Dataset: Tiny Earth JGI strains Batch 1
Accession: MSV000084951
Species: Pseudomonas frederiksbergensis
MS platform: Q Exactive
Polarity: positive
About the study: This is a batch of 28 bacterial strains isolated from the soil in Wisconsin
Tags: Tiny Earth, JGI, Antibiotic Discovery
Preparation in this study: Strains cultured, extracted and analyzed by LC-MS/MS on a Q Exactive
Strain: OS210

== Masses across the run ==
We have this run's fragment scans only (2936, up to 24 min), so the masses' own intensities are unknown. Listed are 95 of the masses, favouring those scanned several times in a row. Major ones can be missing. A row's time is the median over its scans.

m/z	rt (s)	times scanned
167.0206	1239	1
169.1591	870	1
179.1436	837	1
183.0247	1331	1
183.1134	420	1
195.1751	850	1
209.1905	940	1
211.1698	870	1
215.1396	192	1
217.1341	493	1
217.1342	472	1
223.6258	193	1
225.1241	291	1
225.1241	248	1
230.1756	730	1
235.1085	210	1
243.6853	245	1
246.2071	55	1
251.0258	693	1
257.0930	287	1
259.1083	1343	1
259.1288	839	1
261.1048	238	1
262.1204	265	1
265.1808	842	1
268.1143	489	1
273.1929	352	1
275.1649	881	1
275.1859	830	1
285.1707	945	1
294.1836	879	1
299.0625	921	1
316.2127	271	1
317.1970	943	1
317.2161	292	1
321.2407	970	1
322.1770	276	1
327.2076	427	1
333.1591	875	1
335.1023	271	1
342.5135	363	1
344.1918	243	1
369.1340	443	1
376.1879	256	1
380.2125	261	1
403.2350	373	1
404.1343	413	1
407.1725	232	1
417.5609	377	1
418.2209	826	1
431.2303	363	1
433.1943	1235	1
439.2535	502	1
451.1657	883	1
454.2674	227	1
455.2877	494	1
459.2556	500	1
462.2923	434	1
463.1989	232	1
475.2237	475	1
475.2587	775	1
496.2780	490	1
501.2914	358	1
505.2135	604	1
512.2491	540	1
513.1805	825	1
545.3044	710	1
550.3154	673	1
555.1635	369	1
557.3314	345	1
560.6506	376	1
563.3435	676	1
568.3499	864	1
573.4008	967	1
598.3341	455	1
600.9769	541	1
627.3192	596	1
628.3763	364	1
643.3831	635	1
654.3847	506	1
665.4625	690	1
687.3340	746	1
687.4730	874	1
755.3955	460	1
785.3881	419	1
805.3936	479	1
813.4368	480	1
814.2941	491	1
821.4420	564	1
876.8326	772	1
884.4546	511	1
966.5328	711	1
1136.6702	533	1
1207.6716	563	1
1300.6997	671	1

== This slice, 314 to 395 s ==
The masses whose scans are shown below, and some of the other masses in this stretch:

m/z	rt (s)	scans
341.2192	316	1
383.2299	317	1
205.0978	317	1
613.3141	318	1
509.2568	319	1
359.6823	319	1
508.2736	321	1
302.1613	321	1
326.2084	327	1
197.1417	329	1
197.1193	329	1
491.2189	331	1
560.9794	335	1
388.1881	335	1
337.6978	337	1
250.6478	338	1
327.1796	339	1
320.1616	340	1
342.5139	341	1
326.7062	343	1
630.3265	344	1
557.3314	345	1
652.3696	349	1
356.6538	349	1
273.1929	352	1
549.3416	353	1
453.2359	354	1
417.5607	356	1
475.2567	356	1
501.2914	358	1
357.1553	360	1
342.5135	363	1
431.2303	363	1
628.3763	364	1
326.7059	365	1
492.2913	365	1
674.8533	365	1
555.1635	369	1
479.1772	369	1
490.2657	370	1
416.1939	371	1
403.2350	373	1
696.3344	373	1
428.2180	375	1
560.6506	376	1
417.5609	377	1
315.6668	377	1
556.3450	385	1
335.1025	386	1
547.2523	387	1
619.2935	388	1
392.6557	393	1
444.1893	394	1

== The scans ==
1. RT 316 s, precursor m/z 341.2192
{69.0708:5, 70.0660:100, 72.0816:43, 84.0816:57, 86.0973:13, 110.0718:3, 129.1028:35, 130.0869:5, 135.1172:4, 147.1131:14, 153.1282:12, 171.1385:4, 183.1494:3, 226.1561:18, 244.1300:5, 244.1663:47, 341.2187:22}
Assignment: [M+H]+ of C16H28N4O4; probably prolylprolyllysine, NCCCCC(NC(=O)C1CCCN1C(=O)C1CCCN1)C(=O)O or a near isomer. (p = 0.88).
Ranked candidates for C16H28N4O4 [M+H]+:
  30% prolylprolyllysine, NCCCCC(NC(=O)C1CCCN1C(=O)C1CCCN1)C(=O)O
  70% not listed

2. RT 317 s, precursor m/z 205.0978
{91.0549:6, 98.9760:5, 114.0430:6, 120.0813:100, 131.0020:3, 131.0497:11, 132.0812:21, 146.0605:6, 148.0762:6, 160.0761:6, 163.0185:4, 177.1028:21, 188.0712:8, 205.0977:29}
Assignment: Tentatively O=C1CNC(=O)C(Cc2ccccc2)N1 or a related isomer (C11H12N2O2, [M+H]+). (p = 0.56) Class: Carboxylic acids and derivatives.

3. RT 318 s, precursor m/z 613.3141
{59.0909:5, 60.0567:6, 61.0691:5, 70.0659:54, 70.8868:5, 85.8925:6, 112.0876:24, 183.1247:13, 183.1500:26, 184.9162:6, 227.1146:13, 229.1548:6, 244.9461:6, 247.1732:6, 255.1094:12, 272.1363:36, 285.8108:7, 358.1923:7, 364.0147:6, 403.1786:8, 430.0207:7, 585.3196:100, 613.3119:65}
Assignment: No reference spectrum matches. No formula scored well. Neutral losses: CO to 585.3196. By mass alone: 112.0876 C5H10N3+.

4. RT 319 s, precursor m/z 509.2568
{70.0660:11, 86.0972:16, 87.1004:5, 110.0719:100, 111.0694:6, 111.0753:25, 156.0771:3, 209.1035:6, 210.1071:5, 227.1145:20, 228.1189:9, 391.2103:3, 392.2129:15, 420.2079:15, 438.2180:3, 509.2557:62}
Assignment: C22H34N7O7+; most likely C22H33N7O7 as [M+H]+. No structure assigned. What was isolated is the M+1 isotope of that ion. (p = 0.88)

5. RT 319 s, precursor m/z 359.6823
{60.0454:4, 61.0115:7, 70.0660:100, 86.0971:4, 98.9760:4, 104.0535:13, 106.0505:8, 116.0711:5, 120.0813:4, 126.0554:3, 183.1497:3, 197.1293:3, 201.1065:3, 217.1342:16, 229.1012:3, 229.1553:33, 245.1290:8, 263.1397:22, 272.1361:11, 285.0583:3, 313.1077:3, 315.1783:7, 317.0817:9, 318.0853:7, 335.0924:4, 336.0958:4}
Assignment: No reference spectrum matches. No formula scored well. By mass alone: 116.0711 C5H10NO2+, 106.0505 C3H8NO3+.

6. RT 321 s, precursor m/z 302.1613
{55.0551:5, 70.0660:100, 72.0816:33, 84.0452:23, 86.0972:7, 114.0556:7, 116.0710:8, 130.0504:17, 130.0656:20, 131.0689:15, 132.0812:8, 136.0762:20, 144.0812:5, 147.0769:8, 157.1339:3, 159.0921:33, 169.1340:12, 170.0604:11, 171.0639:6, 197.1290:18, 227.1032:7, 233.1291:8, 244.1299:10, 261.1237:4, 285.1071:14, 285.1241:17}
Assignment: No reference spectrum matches. No formula scored well. By mass alone: 159.0921 C10H11N2+, 136.0762 C8H10NO+, 130.0656 C9H8N+, 130.0504 C5H8NO3+, 84.0452 C4H6NO+. Often a marker: 159.0921 (tryptophan immonium), 136.0762 (tyrosine immonium), 130.0656 (indole methylene); isomers are possible.

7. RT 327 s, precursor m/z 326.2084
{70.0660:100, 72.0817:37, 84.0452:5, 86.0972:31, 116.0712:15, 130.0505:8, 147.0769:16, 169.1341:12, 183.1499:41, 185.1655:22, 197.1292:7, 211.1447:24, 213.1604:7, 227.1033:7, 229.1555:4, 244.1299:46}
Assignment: C16H28N3O4+; most likely C16H27N3O4 as [M+H]+. No structure assigned. (p = 0.90).
Ranked candidates for C16H27N3O4 [M+H]+:
  33% Pro-Ile-Pro, CCC(C)C(NC(=O)C1CCCN1)C(=O)N1CCCC1C(=O)O
  7% Pro-Leu-Pro, CC(C)CC(NC(=O)C1CCCN1)C(=O)N1CCCC1C(=O)O
  4% Ile-Pro-Pro, CCC(C)C(N)C(=O)N1CCCC1C(=O)N1CCCC1C(=O)O
  56% not listed

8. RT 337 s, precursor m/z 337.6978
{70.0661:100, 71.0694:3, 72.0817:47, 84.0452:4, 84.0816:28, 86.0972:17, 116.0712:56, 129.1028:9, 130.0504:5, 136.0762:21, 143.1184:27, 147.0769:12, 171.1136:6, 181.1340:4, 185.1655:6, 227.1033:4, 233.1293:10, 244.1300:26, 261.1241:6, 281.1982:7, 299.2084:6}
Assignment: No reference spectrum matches. No formula scored well. By mass alone: 136.0762 C8H10NO+, 130.0504 C5H8NO3+, 129.1028 C6H13N2O+, 116.0712 C5H10NO2+, 86.0972 C5H12N+. Often a marker: 136.0762 (tyrosine immonium), 86.0972 (leucine or isoleucine immonium); isomers are possible.

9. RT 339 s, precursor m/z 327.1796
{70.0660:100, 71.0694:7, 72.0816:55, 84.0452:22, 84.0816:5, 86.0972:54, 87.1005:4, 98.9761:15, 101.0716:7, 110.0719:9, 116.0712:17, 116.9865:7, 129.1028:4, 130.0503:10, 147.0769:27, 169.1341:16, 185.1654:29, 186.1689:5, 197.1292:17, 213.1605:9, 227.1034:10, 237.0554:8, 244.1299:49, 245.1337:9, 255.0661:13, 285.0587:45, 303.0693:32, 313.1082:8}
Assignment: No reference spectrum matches. No formula scored well. By mass alone: 169.1341 C9H17N2O+, 147.0769 C5H11N2O3+, 116.0712 C5H10NO2+, 86.0972 C5H12N+, 84.0452 C4H6NO+. Often a marker: 86.0972 (leucine or isoleucine immonium), 84.0452 (glutamate or glutamine fragment); isomers are possible.

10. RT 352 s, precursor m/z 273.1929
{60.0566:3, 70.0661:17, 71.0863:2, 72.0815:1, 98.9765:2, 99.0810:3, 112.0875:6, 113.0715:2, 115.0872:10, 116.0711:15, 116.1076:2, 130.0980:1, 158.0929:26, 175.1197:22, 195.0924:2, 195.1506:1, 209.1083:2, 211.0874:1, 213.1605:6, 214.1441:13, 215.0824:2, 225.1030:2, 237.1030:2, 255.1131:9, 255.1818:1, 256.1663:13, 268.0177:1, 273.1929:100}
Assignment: Tentatively Arg-C6:0, CCCCCC(=O)NC(CCCNC(=N)N)C(=O)O or a related isomer (C12H24N4O3, [M+H]+). The candidate was generated in silico. (p = 0.65) Class: Carboxylic acids and derivatives.

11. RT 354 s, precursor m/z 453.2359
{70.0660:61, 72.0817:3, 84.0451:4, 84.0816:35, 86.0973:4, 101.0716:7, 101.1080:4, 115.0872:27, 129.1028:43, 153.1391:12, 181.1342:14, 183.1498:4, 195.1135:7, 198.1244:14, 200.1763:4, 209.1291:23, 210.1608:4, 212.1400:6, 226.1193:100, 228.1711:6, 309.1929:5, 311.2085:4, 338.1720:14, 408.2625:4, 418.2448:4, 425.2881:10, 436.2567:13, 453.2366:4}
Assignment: C21H33N4O7+; most likely C21H32N4O7 as [M+H]+. No structure assigned. A better scan would help confirm this. (p = 0.79)

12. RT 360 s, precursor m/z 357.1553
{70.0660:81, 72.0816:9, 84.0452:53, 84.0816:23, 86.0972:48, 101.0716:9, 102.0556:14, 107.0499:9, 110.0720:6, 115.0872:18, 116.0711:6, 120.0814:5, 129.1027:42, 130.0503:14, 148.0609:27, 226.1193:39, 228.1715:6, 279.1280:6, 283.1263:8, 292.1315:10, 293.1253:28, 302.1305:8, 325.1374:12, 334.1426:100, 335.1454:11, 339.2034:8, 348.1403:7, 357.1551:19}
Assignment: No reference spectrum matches. No formula scored well. By mass alone: 148.0609 C5H10NO4+, 129.1027 C6H13N2O+, 86.0972 C5H12N+, 84.0816 C5H10N+, 84.0452 C4H6NO+. Often a marker: 86.0972 (leucine or isoleucine immonium), 84.0816 (lysine or pipecolate immonium), 84.0452 (glutamate or glutamine fragment); isomers are possible.

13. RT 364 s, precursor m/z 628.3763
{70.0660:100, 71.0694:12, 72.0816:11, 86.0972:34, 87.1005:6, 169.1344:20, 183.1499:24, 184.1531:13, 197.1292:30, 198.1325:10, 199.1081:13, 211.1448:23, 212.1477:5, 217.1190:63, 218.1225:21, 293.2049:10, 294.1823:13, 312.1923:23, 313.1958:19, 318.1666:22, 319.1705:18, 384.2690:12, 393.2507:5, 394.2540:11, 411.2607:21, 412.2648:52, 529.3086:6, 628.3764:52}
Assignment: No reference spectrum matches. No formula scored well. By mass alone: 169.1344 C9H17N2O+, 86.0972 C5H12N+. Often a marker: 86.0972 (leucine or isoleucine immonium); isomers are possible.

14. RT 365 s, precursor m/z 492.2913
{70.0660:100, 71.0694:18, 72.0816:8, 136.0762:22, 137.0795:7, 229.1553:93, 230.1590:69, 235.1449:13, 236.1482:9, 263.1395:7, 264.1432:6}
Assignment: Ion formula probably C25H39N4O6+. What was isolated is the M+1 isotope of that ion. (p = 0.87)

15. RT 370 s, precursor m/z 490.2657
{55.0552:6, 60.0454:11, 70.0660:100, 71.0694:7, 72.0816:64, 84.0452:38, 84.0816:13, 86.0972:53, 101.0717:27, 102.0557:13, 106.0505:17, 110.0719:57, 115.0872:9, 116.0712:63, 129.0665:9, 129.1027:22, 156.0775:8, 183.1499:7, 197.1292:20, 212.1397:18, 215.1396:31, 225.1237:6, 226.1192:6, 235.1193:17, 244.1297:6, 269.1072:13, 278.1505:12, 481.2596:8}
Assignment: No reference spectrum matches. No formula scored well. By mass alone: 116.0712 C5H10NO2+, 110.0719 C5H8N3+, 101.0717 C4H9N2O+, 86.0972 C5H12N+, 84.0452 C4H6NO+. Often a marker: 110.0719 (histidine immonium), 86.0972 (leucine or isoleucine immonium), 84.0452 (glutamate or glutamine fragment); isomers are possible.

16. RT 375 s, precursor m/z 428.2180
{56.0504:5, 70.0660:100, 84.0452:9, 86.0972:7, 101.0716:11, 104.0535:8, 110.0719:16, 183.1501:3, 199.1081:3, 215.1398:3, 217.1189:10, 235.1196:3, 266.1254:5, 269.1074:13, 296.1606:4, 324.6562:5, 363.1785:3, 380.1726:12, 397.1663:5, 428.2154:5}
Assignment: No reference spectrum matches. No formula scored well. By mass alone: 110.0719 C5H8N3+, 101.0716 C4H9N2O+, 86.0972 C5H12N+, 84.0452 C4H6NO+. Often a marker: 110.0719 (histidine immonium); isomers are possible.

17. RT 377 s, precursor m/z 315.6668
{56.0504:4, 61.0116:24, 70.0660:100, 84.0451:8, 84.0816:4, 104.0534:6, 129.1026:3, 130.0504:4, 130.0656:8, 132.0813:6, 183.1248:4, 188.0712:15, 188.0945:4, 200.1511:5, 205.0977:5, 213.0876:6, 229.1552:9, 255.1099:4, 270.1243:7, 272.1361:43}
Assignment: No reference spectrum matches. No formula scored well. By mass alone: 84.0451 C4H6NO+.

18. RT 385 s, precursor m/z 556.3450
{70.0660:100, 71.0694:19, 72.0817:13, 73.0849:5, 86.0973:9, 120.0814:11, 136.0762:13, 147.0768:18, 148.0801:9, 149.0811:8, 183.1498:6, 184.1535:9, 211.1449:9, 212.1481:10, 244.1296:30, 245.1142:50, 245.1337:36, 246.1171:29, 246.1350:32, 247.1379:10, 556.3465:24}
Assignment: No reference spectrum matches. No formula scored well. By mass alone: 149.0811 C6H13O4+, 147.0768 C5H11N2O3+, 136.0762 C8H10NO+, 120.0814 C8H10N+.

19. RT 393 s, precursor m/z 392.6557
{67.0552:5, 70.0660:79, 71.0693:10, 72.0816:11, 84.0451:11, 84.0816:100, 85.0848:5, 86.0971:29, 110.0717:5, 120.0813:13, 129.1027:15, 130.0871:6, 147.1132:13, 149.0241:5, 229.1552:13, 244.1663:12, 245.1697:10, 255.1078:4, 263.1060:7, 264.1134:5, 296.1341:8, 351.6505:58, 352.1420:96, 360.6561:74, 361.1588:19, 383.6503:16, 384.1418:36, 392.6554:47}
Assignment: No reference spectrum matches. No formula scored well. By mass alone: 147.1132 C6H15N2O2+, 129.1027 C6H13N2O+, 120.0813 C8H10N+, 86.0971 C5H12N+, 84.0816 C5H10N+. Often a marker: 86.0971 (leucine or isoleucine immonium), 84.0816 (lysine or pipecolate immonium); isomers are possible.

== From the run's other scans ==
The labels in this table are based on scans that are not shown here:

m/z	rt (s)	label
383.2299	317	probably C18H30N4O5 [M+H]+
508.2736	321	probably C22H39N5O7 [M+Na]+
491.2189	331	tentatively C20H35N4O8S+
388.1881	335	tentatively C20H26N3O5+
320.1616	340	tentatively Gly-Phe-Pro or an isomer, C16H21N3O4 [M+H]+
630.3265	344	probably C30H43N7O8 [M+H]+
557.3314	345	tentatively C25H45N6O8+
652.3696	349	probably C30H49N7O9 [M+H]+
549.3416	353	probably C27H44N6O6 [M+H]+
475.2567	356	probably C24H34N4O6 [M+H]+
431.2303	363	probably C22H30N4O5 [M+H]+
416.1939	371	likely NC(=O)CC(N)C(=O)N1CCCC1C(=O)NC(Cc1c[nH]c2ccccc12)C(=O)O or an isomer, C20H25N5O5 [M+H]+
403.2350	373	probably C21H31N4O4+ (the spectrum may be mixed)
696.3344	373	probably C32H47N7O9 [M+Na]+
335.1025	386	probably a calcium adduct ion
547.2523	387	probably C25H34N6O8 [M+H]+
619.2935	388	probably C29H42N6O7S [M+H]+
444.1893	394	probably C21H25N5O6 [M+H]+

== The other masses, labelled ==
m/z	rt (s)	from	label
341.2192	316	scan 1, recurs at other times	likely prolylprolyllysine or an isomer, C16H28N4O4 [M+H]+ (perhaps background, or a peak's tail)
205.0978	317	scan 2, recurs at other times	tentatively O=C1CNC(=O)C(Cc2ccccc2)N1 or an isomer, C11H12N2O2 [M+H]+ (perhaps background, or a peak's tail)
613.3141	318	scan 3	no label
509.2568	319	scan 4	perhaps an isotope peak of C22H34N7O7+
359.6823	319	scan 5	no label
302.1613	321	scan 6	no label
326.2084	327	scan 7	probably C16H27N3O4 [M+H]+
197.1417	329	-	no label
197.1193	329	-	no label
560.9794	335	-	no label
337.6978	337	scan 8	no label
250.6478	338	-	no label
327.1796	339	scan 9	no label
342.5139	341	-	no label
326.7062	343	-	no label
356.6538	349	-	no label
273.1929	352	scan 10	tentatively Arg-C6:0 or an isomer, C12H24N4O3 [M+H]+
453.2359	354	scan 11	probably C21H32N4O7 [M+H]+
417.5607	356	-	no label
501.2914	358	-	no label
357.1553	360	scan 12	no label
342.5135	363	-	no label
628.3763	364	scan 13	no label
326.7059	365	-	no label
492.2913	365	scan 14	perhaps an isotope peak of C25H39N4O6+
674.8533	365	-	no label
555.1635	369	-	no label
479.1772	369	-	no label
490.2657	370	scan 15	no label
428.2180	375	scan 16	no label
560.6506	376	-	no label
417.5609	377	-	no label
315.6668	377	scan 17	no label
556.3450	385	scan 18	no label
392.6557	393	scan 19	no label